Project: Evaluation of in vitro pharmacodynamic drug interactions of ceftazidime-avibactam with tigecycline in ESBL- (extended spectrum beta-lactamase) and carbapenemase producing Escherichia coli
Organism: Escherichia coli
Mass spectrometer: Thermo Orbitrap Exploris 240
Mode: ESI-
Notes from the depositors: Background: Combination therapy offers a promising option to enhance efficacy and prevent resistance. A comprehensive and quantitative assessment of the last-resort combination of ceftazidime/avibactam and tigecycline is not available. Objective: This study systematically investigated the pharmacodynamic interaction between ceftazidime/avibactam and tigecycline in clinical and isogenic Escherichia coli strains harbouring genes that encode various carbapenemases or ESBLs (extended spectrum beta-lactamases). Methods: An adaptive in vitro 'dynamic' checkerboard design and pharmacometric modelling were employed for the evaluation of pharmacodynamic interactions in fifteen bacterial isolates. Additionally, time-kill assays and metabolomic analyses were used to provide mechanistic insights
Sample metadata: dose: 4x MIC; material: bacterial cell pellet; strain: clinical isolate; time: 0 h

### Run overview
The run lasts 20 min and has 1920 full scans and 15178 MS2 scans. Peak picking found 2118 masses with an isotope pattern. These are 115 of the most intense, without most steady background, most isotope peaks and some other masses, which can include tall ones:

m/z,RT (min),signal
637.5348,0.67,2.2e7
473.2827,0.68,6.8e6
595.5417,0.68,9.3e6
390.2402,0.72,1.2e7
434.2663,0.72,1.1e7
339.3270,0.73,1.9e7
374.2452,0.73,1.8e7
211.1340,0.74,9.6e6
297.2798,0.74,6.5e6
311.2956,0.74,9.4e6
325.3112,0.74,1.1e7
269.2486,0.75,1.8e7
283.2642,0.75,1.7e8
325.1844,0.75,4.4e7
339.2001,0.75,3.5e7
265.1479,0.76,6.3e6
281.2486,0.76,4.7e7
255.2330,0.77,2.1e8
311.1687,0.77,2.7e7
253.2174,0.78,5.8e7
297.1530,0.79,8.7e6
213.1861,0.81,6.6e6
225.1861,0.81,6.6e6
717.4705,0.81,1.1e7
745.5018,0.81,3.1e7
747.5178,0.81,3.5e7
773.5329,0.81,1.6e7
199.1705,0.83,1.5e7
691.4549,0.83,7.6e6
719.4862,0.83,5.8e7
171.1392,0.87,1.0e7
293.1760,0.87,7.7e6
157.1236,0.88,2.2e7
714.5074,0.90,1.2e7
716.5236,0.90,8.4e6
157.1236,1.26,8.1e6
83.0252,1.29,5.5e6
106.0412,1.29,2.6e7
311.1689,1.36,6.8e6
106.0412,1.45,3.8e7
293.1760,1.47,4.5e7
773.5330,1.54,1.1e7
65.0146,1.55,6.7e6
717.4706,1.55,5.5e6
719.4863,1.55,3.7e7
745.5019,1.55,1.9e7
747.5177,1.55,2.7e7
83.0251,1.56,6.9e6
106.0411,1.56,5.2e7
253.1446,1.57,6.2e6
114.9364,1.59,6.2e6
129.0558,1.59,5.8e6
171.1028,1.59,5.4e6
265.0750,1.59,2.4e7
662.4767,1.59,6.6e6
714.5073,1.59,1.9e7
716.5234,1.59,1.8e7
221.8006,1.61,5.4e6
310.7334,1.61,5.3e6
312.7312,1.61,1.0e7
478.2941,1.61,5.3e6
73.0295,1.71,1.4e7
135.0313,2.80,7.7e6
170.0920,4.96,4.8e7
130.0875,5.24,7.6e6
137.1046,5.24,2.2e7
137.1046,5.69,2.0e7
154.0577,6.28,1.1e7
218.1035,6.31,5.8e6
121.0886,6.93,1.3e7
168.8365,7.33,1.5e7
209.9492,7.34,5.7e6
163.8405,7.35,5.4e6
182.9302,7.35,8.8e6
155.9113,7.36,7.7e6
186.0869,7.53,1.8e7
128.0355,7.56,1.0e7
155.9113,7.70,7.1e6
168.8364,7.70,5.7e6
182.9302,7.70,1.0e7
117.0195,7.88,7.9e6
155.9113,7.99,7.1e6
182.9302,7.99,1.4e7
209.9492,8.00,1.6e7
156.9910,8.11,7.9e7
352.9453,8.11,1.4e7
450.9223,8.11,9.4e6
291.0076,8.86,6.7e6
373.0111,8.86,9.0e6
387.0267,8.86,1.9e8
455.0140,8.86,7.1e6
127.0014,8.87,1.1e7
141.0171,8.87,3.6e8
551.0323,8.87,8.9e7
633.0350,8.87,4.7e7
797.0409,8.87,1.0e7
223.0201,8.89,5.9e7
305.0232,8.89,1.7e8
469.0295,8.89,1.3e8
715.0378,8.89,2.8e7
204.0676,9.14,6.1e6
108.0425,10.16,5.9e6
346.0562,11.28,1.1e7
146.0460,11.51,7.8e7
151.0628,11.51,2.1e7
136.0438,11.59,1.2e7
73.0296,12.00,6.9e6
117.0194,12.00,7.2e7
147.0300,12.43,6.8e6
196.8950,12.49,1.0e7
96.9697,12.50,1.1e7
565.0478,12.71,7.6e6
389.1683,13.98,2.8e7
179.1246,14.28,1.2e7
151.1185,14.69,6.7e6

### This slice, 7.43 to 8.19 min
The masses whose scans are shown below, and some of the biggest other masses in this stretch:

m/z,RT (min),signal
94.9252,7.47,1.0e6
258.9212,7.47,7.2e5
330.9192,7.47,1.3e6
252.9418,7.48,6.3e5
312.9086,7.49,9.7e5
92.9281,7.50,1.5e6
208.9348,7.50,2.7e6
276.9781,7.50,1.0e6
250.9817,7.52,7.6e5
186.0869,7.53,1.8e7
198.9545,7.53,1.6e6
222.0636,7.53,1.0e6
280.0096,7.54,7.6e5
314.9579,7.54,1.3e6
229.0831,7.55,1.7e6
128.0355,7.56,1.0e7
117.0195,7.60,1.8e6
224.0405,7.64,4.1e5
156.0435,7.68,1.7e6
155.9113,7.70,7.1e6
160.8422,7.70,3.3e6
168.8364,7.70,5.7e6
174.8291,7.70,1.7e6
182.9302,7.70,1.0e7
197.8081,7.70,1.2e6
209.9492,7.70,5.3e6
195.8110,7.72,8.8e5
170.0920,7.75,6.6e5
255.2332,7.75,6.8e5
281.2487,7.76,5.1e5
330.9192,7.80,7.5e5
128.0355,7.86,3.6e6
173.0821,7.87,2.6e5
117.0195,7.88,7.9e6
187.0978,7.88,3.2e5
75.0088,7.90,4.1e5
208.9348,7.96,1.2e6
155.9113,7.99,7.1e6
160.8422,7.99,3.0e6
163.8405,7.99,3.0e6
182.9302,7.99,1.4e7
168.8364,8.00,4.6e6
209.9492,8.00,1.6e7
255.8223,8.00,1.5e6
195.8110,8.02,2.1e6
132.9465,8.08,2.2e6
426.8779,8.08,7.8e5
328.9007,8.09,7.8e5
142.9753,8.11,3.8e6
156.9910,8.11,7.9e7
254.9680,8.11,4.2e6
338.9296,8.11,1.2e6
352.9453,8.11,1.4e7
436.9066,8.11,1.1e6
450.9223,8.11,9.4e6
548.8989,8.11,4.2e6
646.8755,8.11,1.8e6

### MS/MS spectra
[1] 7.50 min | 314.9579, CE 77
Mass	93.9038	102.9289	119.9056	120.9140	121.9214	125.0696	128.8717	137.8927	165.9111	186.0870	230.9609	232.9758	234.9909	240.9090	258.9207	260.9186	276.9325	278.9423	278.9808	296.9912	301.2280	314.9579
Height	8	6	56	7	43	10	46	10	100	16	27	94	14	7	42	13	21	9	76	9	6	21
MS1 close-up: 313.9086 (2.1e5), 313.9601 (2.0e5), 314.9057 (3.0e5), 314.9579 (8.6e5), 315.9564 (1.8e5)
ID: Reads as inorganic or metal-containing ion. (p = 0.80)

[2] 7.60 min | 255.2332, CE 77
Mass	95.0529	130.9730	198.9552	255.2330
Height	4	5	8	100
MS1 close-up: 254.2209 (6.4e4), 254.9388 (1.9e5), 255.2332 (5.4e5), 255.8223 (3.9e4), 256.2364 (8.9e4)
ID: Ion formula C16H31O2-; adduct and structure open.

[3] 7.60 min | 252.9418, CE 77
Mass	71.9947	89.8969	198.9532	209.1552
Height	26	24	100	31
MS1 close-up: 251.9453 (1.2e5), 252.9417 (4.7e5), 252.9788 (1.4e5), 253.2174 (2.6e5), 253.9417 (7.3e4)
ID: Reads as inorganic or metal-containing ion. (p = 0.80) The spectrum may be mixed.

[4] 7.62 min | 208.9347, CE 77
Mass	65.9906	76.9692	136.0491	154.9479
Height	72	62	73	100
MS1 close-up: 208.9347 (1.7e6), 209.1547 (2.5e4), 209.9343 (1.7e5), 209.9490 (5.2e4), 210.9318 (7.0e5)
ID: Ion formula probably C5H3Cl2N2OS-. A better scan would help confirm this. Much of the strong signal is not assigned to this ion.

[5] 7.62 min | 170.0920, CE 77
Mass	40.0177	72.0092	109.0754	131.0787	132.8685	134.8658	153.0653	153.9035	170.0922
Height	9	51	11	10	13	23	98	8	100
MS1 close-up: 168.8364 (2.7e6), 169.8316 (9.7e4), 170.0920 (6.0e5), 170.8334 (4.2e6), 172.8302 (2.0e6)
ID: Neutral losses: NH3 to 153.0653.

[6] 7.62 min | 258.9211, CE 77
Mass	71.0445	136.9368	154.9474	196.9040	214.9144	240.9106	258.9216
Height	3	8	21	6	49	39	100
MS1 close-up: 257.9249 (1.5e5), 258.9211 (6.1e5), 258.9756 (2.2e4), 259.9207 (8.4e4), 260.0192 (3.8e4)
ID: Reads as inorganic or metal-containing ion. (p = 0.80)

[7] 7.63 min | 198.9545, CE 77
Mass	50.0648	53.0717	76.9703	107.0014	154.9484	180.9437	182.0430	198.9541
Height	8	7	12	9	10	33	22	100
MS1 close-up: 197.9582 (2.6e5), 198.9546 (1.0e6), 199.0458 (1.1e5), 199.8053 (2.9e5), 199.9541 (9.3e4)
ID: Reads as inorganic or metal-containing ion. (p = 0.80)

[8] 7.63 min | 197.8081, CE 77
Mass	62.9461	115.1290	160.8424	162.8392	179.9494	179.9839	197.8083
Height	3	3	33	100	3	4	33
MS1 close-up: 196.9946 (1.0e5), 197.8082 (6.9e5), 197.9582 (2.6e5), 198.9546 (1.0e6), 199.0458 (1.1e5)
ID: Reads as inorganic or metal-containing ion. (p = 0.65)

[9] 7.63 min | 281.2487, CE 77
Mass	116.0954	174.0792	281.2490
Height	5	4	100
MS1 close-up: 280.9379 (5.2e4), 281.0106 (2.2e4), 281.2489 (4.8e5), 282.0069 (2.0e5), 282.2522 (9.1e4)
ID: Ion formula C18H33O2-; adduct and structure open. A better scan would help confirm this.

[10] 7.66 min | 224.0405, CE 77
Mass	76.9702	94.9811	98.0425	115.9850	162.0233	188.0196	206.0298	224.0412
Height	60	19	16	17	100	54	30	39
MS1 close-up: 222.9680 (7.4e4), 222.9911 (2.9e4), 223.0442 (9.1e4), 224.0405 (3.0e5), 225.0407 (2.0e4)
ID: Neutral losses: H2O to 206.0298, 2 H2O to 188.0196.

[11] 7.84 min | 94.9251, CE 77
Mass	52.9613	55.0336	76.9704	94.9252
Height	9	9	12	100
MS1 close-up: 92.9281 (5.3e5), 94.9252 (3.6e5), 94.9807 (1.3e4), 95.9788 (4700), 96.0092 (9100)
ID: Reads as inorganic or metal-containing ion. A better scan would help confirm this. (p = 0.78)

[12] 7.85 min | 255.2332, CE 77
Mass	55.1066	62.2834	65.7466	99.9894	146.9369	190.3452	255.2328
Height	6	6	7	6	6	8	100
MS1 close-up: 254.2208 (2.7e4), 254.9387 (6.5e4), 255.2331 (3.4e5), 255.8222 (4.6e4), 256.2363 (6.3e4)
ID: Ion formula C16H31O2-; adduct and structure open. A better scan would help confirm this.

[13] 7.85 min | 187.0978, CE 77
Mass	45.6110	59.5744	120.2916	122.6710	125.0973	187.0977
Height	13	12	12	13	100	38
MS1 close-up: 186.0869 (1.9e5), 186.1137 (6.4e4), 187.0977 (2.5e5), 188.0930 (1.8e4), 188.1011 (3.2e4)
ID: Ion C9H15O4-, likely [M-H]- of C9H16O4; structure open. A better scan would help confirm this. (p = 0.90).
Possible structures for C9H16O4 [M-H]- (probability):
- 43% Azelaic acid, O=C(O)CCCCCCCC(=O)O
- 57% other
Peak assignments:
- 125.0973 C8H13O- (loss of CH2O3)
- 187.0977 C9H15O4- precursor

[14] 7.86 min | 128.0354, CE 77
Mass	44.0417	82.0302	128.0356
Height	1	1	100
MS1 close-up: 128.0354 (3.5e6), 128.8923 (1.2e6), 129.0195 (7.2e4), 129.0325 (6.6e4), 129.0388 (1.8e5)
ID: Ion formula C5H6NO3-; adduct and structure open. A better scan would help confirm this. (p = 0.98).
Peak assignments:
- 82.0302 C4H4NO- (loss of CH2O2)
- 128.0356 C5H6NO3- precursor

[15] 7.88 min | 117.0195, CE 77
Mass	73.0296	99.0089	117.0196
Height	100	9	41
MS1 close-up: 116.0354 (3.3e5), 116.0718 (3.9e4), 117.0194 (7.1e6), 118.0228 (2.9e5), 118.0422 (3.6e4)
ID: Tentatively Succinic acid, O=C(O)CCC(=O)O or a related isomer (C4H6O4, [M-H]-). (p = 0.62).
Possible structures for C4H6O4 [M-H]- (probability):
- 47% Succinic acid, O=C(O)CCC(=O)O
- 53% other
Peak assignments:
- 73.0296 C3H5O2- (loss of CO2)
- 99.0089 C4H3O3- (loss of H2O)
- 117.0196 C4H5O4- precursor

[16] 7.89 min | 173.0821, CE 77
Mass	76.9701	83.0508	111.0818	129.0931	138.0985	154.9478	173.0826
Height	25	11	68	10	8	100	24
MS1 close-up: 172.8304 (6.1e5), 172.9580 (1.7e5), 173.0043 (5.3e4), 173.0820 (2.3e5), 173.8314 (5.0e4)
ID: Ion C8H13O4-, likely [M-H]- of C8H14O4; structure open. The spectrum may be mixed.

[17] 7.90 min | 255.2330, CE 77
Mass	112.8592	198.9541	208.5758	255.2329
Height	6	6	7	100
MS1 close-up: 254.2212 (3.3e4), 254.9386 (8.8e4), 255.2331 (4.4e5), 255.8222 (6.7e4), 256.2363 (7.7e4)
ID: Ion formula C16H31O2-; adduct and structure open. A better scan would help confirm this.

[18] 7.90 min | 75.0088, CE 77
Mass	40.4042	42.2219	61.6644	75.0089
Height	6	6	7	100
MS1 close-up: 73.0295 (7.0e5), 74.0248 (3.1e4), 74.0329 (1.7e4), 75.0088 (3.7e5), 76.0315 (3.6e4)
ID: Ion formula C2H3O3-; adduct and structure open. A better scan would help confirm this.

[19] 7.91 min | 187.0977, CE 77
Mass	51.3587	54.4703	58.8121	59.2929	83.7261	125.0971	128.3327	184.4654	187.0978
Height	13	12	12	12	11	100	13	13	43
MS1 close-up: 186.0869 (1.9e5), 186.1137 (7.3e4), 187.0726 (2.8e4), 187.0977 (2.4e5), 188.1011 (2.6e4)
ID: Ion C9H15O4-, likely [M-H]- of C9H16O4; structure open. A better scan would help confirm this. (p = 0.86).
Possible structures for C9H16O4 [M-H]- (probability):
- 41% Azelaic acid, O=C(O)CCCCCCCC(=O)O
- 59% other
Peak assignments:
- 125.0971 C8H13O- (loss of CH2O3)
- 187.0978 C9H15O4- precursor

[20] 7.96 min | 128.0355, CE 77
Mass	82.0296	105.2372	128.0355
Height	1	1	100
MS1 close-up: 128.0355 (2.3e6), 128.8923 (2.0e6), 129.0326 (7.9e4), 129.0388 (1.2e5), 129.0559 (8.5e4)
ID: Ion formula C5H6NO3-; adduct and structure open. A better scan would help confirm this. (p = 0.98).
Peak assignments:
- 82.0296 C4H4NO- (loss of CH2O2)
- 128.0355 C5H6NO3- precursor

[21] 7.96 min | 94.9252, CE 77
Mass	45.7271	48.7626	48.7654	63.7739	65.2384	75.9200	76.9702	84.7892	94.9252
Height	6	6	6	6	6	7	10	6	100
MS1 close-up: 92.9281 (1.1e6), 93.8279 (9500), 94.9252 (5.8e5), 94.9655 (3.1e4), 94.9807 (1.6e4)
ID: Reads as inorganic or metal-containing ion. A better scan would help confirm this. (p = 0.78)

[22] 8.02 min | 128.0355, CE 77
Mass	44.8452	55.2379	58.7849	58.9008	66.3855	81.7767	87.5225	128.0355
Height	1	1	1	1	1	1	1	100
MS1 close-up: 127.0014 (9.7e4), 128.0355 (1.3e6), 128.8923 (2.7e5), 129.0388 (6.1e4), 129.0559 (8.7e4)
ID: Ion formula C5H6NO3-; adduct and structure open. A better scan would help confirm this.

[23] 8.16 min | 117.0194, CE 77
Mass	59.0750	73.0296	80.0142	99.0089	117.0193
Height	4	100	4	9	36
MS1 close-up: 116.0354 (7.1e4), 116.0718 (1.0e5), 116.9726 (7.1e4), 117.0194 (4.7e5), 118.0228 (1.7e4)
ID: Ion C4H5O4-, likely [M-H]- of C4H6O4; structure open. (p = 0.99).
Possible structures for C4H6O4 [M-H]- (probability):
- 48% Succinic acid, O=C(O)CCC(=O)O
- 4% 3-Methoxy-3-oxopropanoic acid, COC(=O)CC(=O)O
- 48% other
Peak assignments:
- 73.0296 C3H5O2- (loss of CO2)
- 99.0089 C4H3O3- (loss of H2O)
- 117.0193 C4H5O4- precursor

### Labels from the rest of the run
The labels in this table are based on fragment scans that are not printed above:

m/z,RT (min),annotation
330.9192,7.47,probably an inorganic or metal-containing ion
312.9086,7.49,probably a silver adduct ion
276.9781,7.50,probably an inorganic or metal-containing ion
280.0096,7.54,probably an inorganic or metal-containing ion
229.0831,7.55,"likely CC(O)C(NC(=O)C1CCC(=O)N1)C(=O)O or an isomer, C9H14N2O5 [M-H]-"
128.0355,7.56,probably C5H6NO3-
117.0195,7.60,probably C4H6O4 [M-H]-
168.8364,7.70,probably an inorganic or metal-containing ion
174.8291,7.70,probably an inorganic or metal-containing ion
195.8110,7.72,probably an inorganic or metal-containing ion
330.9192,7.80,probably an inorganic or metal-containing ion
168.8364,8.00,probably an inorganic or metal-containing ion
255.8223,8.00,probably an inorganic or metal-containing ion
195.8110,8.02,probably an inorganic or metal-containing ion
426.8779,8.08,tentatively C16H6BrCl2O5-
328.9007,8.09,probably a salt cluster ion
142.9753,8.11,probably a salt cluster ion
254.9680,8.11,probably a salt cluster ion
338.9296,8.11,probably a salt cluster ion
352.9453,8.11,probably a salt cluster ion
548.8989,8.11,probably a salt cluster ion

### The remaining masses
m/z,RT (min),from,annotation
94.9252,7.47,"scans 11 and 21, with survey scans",probably an isotope peak of 92.9281
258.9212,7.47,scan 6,probably an inorganic or metal-containing ion
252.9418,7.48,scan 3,probably an inorganic or metal-containing ion
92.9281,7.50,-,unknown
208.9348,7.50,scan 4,tentatively C5H3Cl2N2OS- (the spectrum may be mixed)
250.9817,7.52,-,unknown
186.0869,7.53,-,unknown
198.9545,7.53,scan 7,probably an inorganic or metal-containing ion
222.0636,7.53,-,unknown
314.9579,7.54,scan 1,probably an inorganic or metal-containing ion
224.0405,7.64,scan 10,unknown
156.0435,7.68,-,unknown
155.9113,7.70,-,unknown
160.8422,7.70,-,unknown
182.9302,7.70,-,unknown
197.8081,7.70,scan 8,probably an inorganic or metal-containing ion
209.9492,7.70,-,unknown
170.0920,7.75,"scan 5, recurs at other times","unknown (perhaps background, or a peak's tail)"
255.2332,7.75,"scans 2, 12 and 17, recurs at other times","probably C16H31O2- (perhaps background, or a peak's tail)"
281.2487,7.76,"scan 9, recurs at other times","probably C18H33O2- (perhaps background, or a peak's tail)"
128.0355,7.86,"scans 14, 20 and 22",probably C5H6NO3-
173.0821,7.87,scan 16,probably C8H14O4 [M-H]- (the spectrum may be mixed)
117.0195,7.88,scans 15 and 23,"tentatively Succinic acid or an isomer, C4H6O4 [M-H]-"
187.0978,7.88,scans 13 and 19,probably C9H16O4 [M-H]-
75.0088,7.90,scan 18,probably C2H3O3-
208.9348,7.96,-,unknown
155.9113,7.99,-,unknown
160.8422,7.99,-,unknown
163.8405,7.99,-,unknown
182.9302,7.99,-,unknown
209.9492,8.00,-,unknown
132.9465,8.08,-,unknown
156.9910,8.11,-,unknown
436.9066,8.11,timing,probably [M+HCOO]- of the molecule that gives 426.8779 (tentatively C16H6BrClO5)
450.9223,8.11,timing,probably [M+CH3COO]- of the molecule that gives 426.8779 (tentatively C16H6BrClO5)
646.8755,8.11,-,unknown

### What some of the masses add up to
- At 8.08 min, 3 masses probably come from one molecule, C16H6BrClO5: 426.8779 [M+Cl]-, 436.9066 [M+HCOO]- and 450.9223 [M+CH3COO]-.